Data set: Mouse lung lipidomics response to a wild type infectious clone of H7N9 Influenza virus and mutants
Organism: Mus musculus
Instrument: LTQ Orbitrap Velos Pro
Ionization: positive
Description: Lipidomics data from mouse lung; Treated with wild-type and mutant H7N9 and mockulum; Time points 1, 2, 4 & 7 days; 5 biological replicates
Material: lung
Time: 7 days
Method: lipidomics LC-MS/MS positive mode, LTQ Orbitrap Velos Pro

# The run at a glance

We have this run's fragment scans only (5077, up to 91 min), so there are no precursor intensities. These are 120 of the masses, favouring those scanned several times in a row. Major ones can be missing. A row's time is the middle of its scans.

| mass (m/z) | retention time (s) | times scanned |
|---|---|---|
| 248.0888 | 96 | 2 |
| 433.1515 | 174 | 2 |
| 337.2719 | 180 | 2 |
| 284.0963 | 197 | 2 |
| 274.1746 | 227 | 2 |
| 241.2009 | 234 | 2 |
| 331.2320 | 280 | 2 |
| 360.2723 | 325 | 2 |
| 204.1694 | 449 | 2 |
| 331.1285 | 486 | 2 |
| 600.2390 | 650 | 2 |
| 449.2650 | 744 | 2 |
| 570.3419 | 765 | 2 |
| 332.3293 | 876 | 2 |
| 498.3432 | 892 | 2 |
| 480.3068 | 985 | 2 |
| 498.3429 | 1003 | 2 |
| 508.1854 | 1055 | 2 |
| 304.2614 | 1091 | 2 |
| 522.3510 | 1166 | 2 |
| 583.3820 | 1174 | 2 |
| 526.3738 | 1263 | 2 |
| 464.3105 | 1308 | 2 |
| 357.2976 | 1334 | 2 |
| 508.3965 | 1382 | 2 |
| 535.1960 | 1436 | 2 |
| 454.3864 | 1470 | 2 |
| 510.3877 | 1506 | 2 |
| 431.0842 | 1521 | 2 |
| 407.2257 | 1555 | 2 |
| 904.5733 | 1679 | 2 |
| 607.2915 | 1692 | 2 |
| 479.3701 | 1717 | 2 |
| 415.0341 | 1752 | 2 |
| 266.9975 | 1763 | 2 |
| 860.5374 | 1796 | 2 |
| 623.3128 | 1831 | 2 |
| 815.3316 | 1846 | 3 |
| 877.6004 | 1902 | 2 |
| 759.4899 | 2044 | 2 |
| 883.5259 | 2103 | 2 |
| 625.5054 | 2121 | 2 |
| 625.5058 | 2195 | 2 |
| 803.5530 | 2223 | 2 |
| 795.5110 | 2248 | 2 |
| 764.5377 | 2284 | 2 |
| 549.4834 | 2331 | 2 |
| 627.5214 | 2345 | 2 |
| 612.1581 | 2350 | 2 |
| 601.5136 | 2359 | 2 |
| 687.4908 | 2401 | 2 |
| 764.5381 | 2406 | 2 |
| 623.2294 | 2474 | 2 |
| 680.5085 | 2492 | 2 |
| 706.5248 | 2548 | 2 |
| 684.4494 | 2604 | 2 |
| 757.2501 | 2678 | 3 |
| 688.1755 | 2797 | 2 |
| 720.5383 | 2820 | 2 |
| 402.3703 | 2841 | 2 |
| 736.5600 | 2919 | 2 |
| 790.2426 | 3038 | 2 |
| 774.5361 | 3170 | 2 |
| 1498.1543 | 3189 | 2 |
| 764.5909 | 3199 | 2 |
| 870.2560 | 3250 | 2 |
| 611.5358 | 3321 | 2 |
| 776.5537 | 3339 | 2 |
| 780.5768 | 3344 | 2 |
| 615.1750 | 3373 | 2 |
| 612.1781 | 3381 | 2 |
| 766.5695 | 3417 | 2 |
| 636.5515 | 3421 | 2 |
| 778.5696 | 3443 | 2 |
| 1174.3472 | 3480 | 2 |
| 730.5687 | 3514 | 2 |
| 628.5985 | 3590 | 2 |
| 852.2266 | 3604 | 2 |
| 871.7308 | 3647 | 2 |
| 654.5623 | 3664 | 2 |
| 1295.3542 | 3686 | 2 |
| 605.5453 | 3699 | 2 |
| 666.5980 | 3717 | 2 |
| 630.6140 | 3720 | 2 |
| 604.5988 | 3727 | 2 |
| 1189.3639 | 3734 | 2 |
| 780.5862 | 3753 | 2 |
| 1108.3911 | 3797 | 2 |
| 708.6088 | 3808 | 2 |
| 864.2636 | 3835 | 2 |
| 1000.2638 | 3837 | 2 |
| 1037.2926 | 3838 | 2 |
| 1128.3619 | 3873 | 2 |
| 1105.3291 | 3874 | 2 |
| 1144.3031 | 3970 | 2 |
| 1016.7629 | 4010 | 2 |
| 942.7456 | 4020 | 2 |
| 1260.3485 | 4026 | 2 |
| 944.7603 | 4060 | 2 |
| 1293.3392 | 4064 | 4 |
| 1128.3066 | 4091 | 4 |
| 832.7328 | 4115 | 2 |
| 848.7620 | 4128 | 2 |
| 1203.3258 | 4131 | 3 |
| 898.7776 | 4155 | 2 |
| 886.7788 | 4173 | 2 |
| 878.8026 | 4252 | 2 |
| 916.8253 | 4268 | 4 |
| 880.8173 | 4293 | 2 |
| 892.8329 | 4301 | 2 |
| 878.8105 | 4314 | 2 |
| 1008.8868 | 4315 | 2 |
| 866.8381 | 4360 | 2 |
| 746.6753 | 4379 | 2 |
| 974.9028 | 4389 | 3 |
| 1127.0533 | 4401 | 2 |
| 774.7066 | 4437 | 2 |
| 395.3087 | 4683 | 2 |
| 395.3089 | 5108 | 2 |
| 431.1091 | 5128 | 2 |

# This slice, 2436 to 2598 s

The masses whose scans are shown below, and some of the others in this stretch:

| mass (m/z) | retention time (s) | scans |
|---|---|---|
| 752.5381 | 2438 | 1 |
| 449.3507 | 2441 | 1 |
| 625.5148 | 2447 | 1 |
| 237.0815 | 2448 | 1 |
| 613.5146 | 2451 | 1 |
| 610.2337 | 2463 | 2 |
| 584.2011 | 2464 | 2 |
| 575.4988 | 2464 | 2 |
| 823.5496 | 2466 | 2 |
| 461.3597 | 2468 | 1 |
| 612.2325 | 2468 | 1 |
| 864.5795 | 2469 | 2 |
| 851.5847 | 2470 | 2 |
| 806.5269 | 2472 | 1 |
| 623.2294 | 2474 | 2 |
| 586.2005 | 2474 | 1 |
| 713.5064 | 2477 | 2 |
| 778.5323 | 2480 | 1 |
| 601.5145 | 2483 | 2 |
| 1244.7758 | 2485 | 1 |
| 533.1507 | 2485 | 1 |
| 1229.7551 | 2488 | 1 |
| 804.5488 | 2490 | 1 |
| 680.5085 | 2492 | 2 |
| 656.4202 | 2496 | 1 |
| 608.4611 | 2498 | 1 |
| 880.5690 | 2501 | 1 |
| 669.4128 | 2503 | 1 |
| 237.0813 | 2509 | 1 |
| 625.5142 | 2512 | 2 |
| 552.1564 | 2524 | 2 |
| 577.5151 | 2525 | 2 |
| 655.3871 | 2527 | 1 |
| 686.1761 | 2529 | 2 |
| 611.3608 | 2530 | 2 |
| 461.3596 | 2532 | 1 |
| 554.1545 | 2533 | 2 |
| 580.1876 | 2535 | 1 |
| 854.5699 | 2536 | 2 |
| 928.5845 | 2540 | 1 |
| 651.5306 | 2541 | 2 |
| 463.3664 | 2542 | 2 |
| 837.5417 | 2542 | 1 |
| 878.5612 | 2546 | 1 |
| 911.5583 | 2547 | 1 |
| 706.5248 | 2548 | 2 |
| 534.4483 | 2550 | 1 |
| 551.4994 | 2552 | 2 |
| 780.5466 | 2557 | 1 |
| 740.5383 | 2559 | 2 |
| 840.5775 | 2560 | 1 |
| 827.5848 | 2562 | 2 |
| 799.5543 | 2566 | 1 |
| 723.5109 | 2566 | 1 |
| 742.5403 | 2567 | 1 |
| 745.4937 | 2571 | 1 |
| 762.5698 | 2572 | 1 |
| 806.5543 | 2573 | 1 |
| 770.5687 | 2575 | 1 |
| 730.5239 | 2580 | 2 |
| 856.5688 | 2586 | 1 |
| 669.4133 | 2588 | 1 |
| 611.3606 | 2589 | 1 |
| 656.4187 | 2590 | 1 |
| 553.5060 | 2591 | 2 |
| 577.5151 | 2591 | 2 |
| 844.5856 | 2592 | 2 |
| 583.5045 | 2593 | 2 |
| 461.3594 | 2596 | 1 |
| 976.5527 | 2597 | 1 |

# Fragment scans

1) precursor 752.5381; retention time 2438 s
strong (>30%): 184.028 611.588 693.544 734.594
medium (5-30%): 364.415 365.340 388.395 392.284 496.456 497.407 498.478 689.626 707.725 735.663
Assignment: Tentative composition C39H79NO10P+.

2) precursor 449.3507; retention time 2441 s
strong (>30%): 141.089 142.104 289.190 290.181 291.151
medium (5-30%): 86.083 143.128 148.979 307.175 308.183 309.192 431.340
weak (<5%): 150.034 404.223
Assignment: Mass differences fit H2O to 431.340. Small ions: 143.128 C6H15N4+. No formula scored well. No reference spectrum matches.

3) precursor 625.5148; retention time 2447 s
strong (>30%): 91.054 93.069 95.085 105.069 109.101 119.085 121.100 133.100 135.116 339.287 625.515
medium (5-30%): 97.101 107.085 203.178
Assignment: Likely formula C41H70O5 ([M+H-H2O]+, ion C41H69O4+). Class: Glycerolipids.
Peaks:
91.054 = C7H7+
93.069 = C7H9+
95.085 = C7H11+
97.101 = C7H13+
105.069 = C8H9+
107.085 = C8H11+
109.101 = C8H13+
119.085 = C9H11+
121.100 = C9H13+
133.100 = C10H13+
135.116 = C10H15+
203.178 = C15H23+
339.287 = C21H39O3+
625.515 = C41H69O4+ (precursor)

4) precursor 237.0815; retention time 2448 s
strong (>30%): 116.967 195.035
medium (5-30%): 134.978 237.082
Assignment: Likely inorganic or metal-containing ion.

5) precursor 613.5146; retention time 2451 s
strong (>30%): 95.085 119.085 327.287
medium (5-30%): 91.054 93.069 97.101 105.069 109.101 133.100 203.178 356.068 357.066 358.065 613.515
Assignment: Tentative composition C40H69O4+.
Peaks:
91.054 = C7H7+
93.069 = C7H9+
95.085 = C7H11+
97.101 = C7H13+
105.069 = C8H9+
109.101 = C8H13+
119.085 = C9H11+
133.100 = C10H13+
203.178 = C15H23+
327.287 = C20H39O3+
613.515 = C40H69O4+ (precursor)

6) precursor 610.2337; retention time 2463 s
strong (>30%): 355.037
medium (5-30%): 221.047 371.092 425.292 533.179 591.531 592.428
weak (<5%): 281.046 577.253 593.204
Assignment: Likely siloxane background ion. A better scan would help confirm this.

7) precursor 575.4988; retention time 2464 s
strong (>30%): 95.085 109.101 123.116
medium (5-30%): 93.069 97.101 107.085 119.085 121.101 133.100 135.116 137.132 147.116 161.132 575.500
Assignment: The ion is C37H67O4+. Class: Glycerolipids.
Peaks:
93.069 = C7H9+
95.085 = C7H11+
97.101 = C7H13+
107.085 = C8H11+
109.101 = C8H13+
119.085 = C9H11+
121.101 = C9H13+
123.116 = C9H15+
133.100 = C10H13+
135.116 = C10H15+
137.132 = C10H17+
147.116 = C11H15+
161.132 = C12H17+
575.500 = C37H67O4+ (precursor)

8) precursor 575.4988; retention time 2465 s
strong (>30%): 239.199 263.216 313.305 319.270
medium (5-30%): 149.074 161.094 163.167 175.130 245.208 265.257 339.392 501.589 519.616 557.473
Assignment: The ion is C37H67O4+. A better scan would help confirm this. Much of the strong signal is not assigned to this ion.

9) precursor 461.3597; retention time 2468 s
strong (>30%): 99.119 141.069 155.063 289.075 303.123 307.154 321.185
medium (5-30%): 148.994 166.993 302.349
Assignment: Tentative composition C29H49O4+. Another ion of the same compound would help confirm this. Much of the strong signal is not assigned to this ion.

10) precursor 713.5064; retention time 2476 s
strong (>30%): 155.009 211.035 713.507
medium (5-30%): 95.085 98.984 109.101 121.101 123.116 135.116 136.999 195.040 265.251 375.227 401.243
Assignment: Tentatively the lipid PA 37:3 (C40H73O8P, [M+H]+).
Peaks:
95.085 = C7H11+
98.984 = H4O4P+
109.101 = C8H13+
121.101 = C9H13+
123.116 = C9H15+
135.116 = C10H15+
136.999 = C3H6O4P+
155.009 = C3H8O5P+
195.040 = C6H12O5P+
211.035 = C6H12O6P+
265.251 = C18H33O+
375.227 = C19H36O5P+
401.243 = C21H38O5P+
713.507 = C40H74O8P+ (precursor)

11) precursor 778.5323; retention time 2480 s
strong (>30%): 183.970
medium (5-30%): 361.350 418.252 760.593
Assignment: Tentative composition C44H77NO8P+. Much of the strong signal is not assigned to this ion.

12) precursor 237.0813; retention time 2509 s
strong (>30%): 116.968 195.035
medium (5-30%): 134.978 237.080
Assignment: Likely inorganic or metal-containing ion.

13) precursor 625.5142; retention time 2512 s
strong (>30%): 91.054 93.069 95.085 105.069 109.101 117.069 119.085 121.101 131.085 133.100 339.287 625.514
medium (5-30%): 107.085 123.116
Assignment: Likely formula C41H70O5 ([M+H-H2O]+, ion C41H69O4+).
Peaks:
91.054 = C7H7+
93.069 = C7H9+
95.085 = C7H11+
105.069 = C8H9+
107.085 = C8H11+
109.101 = C8H13+
117.069 = C9H9+
119.085 = C9H11+
121.101 = C9H13+
123.116 = C9H15+
131.085 = C10H11+
133.100 = C10H13+
339.287 = C21H39O3+
625.514 = C41H69O4+ (precursor)

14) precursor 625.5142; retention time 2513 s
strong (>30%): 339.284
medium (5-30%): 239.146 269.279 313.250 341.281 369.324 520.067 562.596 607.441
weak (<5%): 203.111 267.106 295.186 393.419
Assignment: The ion is C41H69O4+. A better scan would help confirm this. Much of the strong signal is not assigned to this ion.

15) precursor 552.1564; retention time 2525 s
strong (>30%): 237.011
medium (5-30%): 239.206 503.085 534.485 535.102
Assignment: Tentative formulas, best first: C20H31N3O13P+ 0.08. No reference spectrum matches.

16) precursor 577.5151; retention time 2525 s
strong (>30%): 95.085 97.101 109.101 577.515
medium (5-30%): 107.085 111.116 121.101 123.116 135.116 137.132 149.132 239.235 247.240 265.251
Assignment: The ion is C37H69O4+. Class: Glycerolipids.
Peaks:
95.085 = C7H11+
97.101 = C7H13+
107.085 = C8H11+
109.101 = C8H13+
111.116 = C8H15+
121.101 = C9H13+
123.116 = C9H15+
135.116 = C10H15+
137.132 = C10H17+
149.132 = C11H17+
239.235 = C16H31O+
247.240 = C18H31+
265.251 = C18H33O+
577.515 = C37H69O4+ (precursor)

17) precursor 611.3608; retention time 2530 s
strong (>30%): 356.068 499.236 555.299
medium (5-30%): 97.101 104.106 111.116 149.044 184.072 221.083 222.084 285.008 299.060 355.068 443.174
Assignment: Mass differences fit C4H8 to 555.299. Small ions: 149.044 C5H9O5+, 111.116 C8H15+, 104.106 C5H14NO+, 97.101 C7H13+. No formula scored well. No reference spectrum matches.

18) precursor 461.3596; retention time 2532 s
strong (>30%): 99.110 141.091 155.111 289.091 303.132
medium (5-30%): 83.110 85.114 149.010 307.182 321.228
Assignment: Tentative composition C29H49O4+. Another ion of the same compound would help confirm this. Much of the strong signal is not assigned to this ion.

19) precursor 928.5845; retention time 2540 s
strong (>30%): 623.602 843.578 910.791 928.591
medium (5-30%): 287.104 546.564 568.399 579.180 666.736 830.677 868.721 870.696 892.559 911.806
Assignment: Tentative composition C49H87NO13P+. Another ion of the same compound would help confirm this.

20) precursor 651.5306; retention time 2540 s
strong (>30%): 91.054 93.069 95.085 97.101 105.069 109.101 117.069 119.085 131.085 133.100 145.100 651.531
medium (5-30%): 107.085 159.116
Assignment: Likely formula C43H72O5 ([M+H-H2O]+, ion C43H71O4+). Class: Glycerolipids.
Peaks:
91.054 = C7H7+
93.069 = C7H9+
95.085 = C7H11+
97.101 = C7H13+
105.069 = C8H9+
107.085 = C8H11+
109.101 = C8H13+
117.069 = C9H9+
119.085 = C9H11+
131.085 = C10H11+
133.100 = C10H13+
145.100 = C11H13+
159.116 = C12H15+
651.531 = C43H71O4+ (precursor)

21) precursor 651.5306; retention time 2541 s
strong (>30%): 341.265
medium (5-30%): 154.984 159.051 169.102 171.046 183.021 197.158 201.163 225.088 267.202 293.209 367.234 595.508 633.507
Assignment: The ion is C43H71O4+. A better scan would help confirm this. Much of the strong signal is not assigned to this ion.

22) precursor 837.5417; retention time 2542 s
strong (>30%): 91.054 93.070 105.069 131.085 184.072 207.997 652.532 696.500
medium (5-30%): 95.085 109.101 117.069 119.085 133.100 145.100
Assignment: Small ions: 145.100 C11H13+, 133.100 C10H13+, 131.085 C10H11+, 119.085 C9H11+, 117.069 C9H9+, 109.101 C8H13+, 105.069 C8H9+, 95.085 C7H11+, 93.070 C7H9+, 91.054 C7H7+. No formula scored well. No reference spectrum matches.

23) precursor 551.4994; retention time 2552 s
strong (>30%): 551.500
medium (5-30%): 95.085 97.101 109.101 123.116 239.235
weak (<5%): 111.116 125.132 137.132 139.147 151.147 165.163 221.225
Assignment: The ion is C35H67O4+. Class: Glycerolipids.
Peaks:
95.085 = C7H11+
97.101 = C7H13+
109.101 = C8H13+
111.116 = C8H15+
123.116 = C9H15+
125.132 = C9H17+
137.132 = C10H17+
139.147 = C10H19+
151.147 = C11H19+
165.163 = C12H21+
221.225 = C16H29+
239.235 = C16H31O+
551.500 = C35H67O4+ (precursor)

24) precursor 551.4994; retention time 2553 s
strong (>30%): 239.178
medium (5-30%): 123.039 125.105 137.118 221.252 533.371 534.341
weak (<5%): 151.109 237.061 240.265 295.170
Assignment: The ion is C35H67O4+. Class: Glycerolipids. A better scan would help confirm this.
Peaks:
239.178 = C18H23+

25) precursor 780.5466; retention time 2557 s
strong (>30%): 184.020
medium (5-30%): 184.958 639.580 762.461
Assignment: Tentative composition C44H79NO8P+.

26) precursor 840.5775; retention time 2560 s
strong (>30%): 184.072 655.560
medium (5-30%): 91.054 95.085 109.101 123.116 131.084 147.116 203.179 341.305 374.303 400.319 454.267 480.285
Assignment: Small ions: 147.116 C11H15+, 131.084 C10H11+, 123.116 C9H15+, 109.101 C8H13+, 95.085 C7H11+, 91.054 C7H7+. No formula scored well. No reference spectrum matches.

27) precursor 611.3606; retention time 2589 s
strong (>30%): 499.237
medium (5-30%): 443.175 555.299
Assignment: Tentative composition C40H52O3P+.
Peaks:
443.175 = C28H28O3P+ loss of C12H24
499.237 = C32H36O3P+ loss of C8H16
555.299 = C36H44O3P+ loss of C4H8
Ranked candidates for C40H51O3P [M+H]+:
CC(C)(C)c1ccc(OP(Oc2ccc(-c3ccccc3)cc2)Oc2ccc(C(C)(C)C)cc2C(C)(C)C)c(C(C)(C)C)c1 (in silico) (0.10)
something else (0.90)

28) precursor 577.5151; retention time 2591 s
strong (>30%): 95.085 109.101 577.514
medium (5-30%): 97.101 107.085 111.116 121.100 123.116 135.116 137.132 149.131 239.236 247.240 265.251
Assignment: The ion is C37H69O4+. Class: Glycerolipids.
Peaks:
95.085 = C7H11+
97.101 = C7H13+
107.085 = C8H11+
109.101 = C8H13+
111.116 = C8H15+
121.100 = C9H13+
123.116 = C9H15+
135.116 = C10H15+
137.132 = C10H17+
149.131 = C11H17+
239.236 = C16H31O+
247.240 = C18H31+
265.251 = C18H33O+
577.514 = C37H69O4+ (precursor)

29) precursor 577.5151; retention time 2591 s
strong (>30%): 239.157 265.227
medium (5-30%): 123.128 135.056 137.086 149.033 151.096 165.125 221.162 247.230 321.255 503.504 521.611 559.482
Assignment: The ion is C37H69O4+. A better scan would help confirm this.

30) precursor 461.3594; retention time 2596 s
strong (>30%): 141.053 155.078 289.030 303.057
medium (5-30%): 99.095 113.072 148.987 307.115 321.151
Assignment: Tentative composition C29H49O4+. Another ion of the same compound would help confirm this. Much of the strong signal is not assigned to this ion.

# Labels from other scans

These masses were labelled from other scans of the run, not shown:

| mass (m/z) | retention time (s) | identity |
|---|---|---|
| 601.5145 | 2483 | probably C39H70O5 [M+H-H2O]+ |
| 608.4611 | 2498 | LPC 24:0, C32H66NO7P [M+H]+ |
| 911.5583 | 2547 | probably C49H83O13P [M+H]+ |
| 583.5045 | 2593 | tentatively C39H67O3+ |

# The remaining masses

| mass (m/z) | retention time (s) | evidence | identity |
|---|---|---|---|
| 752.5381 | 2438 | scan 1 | tentatively C39H79NO10P+ |
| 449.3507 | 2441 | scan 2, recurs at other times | unknown (perhaps background, or a peak's tail) |
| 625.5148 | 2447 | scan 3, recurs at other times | probably C41H70O5 [M+H-H2O]+ (perhaps background, or a peak's tail) |
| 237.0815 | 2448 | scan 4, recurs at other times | probably an inorganic or metal-containing ion (perhaps background, or a peak's tail) |
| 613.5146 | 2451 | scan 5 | tentatively C40H69O4+ |
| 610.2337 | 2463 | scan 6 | probably a siloxane background ion |
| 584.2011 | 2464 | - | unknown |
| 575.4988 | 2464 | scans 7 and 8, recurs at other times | C37H67O4+ (perhaps background, or a peak's tail) |
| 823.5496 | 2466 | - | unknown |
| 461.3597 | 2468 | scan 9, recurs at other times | tentatively C29H49O4+ (the spectrum may be mixed) (perhaps background, or a peak's tail) |
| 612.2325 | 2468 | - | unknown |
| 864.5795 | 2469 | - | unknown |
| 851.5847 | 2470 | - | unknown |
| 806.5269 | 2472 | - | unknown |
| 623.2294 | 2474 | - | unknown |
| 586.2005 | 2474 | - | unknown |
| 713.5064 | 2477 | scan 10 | tentatively PA 37:3, C40H73O8P [M+H]+ |
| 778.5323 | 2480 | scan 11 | tentatively C44H77NO8P+ (the spectrum may be mixed) |
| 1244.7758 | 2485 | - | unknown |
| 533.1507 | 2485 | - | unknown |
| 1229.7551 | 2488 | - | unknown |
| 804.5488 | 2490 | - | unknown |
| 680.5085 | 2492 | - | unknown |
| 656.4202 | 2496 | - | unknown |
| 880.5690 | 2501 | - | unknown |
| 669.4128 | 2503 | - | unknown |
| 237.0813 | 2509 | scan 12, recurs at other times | probably an inorganic or metal-containing ion (perhaps background, or a peak's tail) |
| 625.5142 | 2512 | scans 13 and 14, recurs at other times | probably C41H70O5 [M+H-H2O]+ (perhaps background, or a peak's tail) |
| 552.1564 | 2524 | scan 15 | unknown |
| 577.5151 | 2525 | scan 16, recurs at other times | C37H69O4+ (perhaps background, or a peak's tail) |
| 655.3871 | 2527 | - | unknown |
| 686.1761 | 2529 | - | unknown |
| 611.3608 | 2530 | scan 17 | unknown |
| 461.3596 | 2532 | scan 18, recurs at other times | tentatively C29H49O4+ (the spectrum may be mixed) (perhaps background, or a peak's tail) |
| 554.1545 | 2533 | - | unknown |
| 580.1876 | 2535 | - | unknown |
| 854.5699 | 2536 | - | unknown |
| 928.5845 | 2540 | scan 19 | tentatively C49H87NO13P+ |
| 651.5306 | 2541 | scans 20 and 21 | probably C43H72O5 [M+H-H2O]+ |
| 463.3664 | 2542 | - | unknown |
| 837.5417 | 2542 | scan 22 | unknown |
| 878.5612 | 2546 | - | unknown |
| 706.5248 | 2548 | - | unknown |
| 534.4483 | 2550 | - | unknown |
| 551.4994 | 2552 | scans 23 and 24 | C35H67O4+ |
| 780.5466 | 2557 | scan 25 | tentatively C44H79NO8P+ |
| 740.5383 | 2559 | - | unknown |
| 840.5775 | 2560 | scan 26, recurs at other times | unknown (perhaps background, or a peak's tail) |
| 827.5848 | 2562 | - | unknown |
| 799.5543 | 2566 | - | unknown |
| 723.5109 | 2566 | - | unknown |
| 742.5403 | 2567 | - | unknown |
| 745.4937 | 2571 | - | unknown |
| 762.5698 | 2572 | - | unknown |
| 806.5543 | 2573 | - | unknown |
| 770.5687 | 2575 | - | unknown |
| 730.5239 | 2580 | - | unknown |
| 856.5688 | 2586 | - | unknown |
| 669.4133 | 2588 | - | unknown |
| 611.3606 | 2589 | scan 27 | tentatively C40H52O3P+ |
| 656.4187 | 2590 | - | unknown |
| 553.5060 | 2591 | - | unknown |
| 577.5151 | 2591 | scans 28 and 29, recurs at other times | C37H69O4+ (perhaps background, or a peak's tail) |
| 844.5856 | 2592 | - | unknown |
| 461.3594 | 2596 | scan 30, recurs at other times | tentatively C29H49O4+ (the spectrum may be mixed) (perhaps background, or a peak's tail) |
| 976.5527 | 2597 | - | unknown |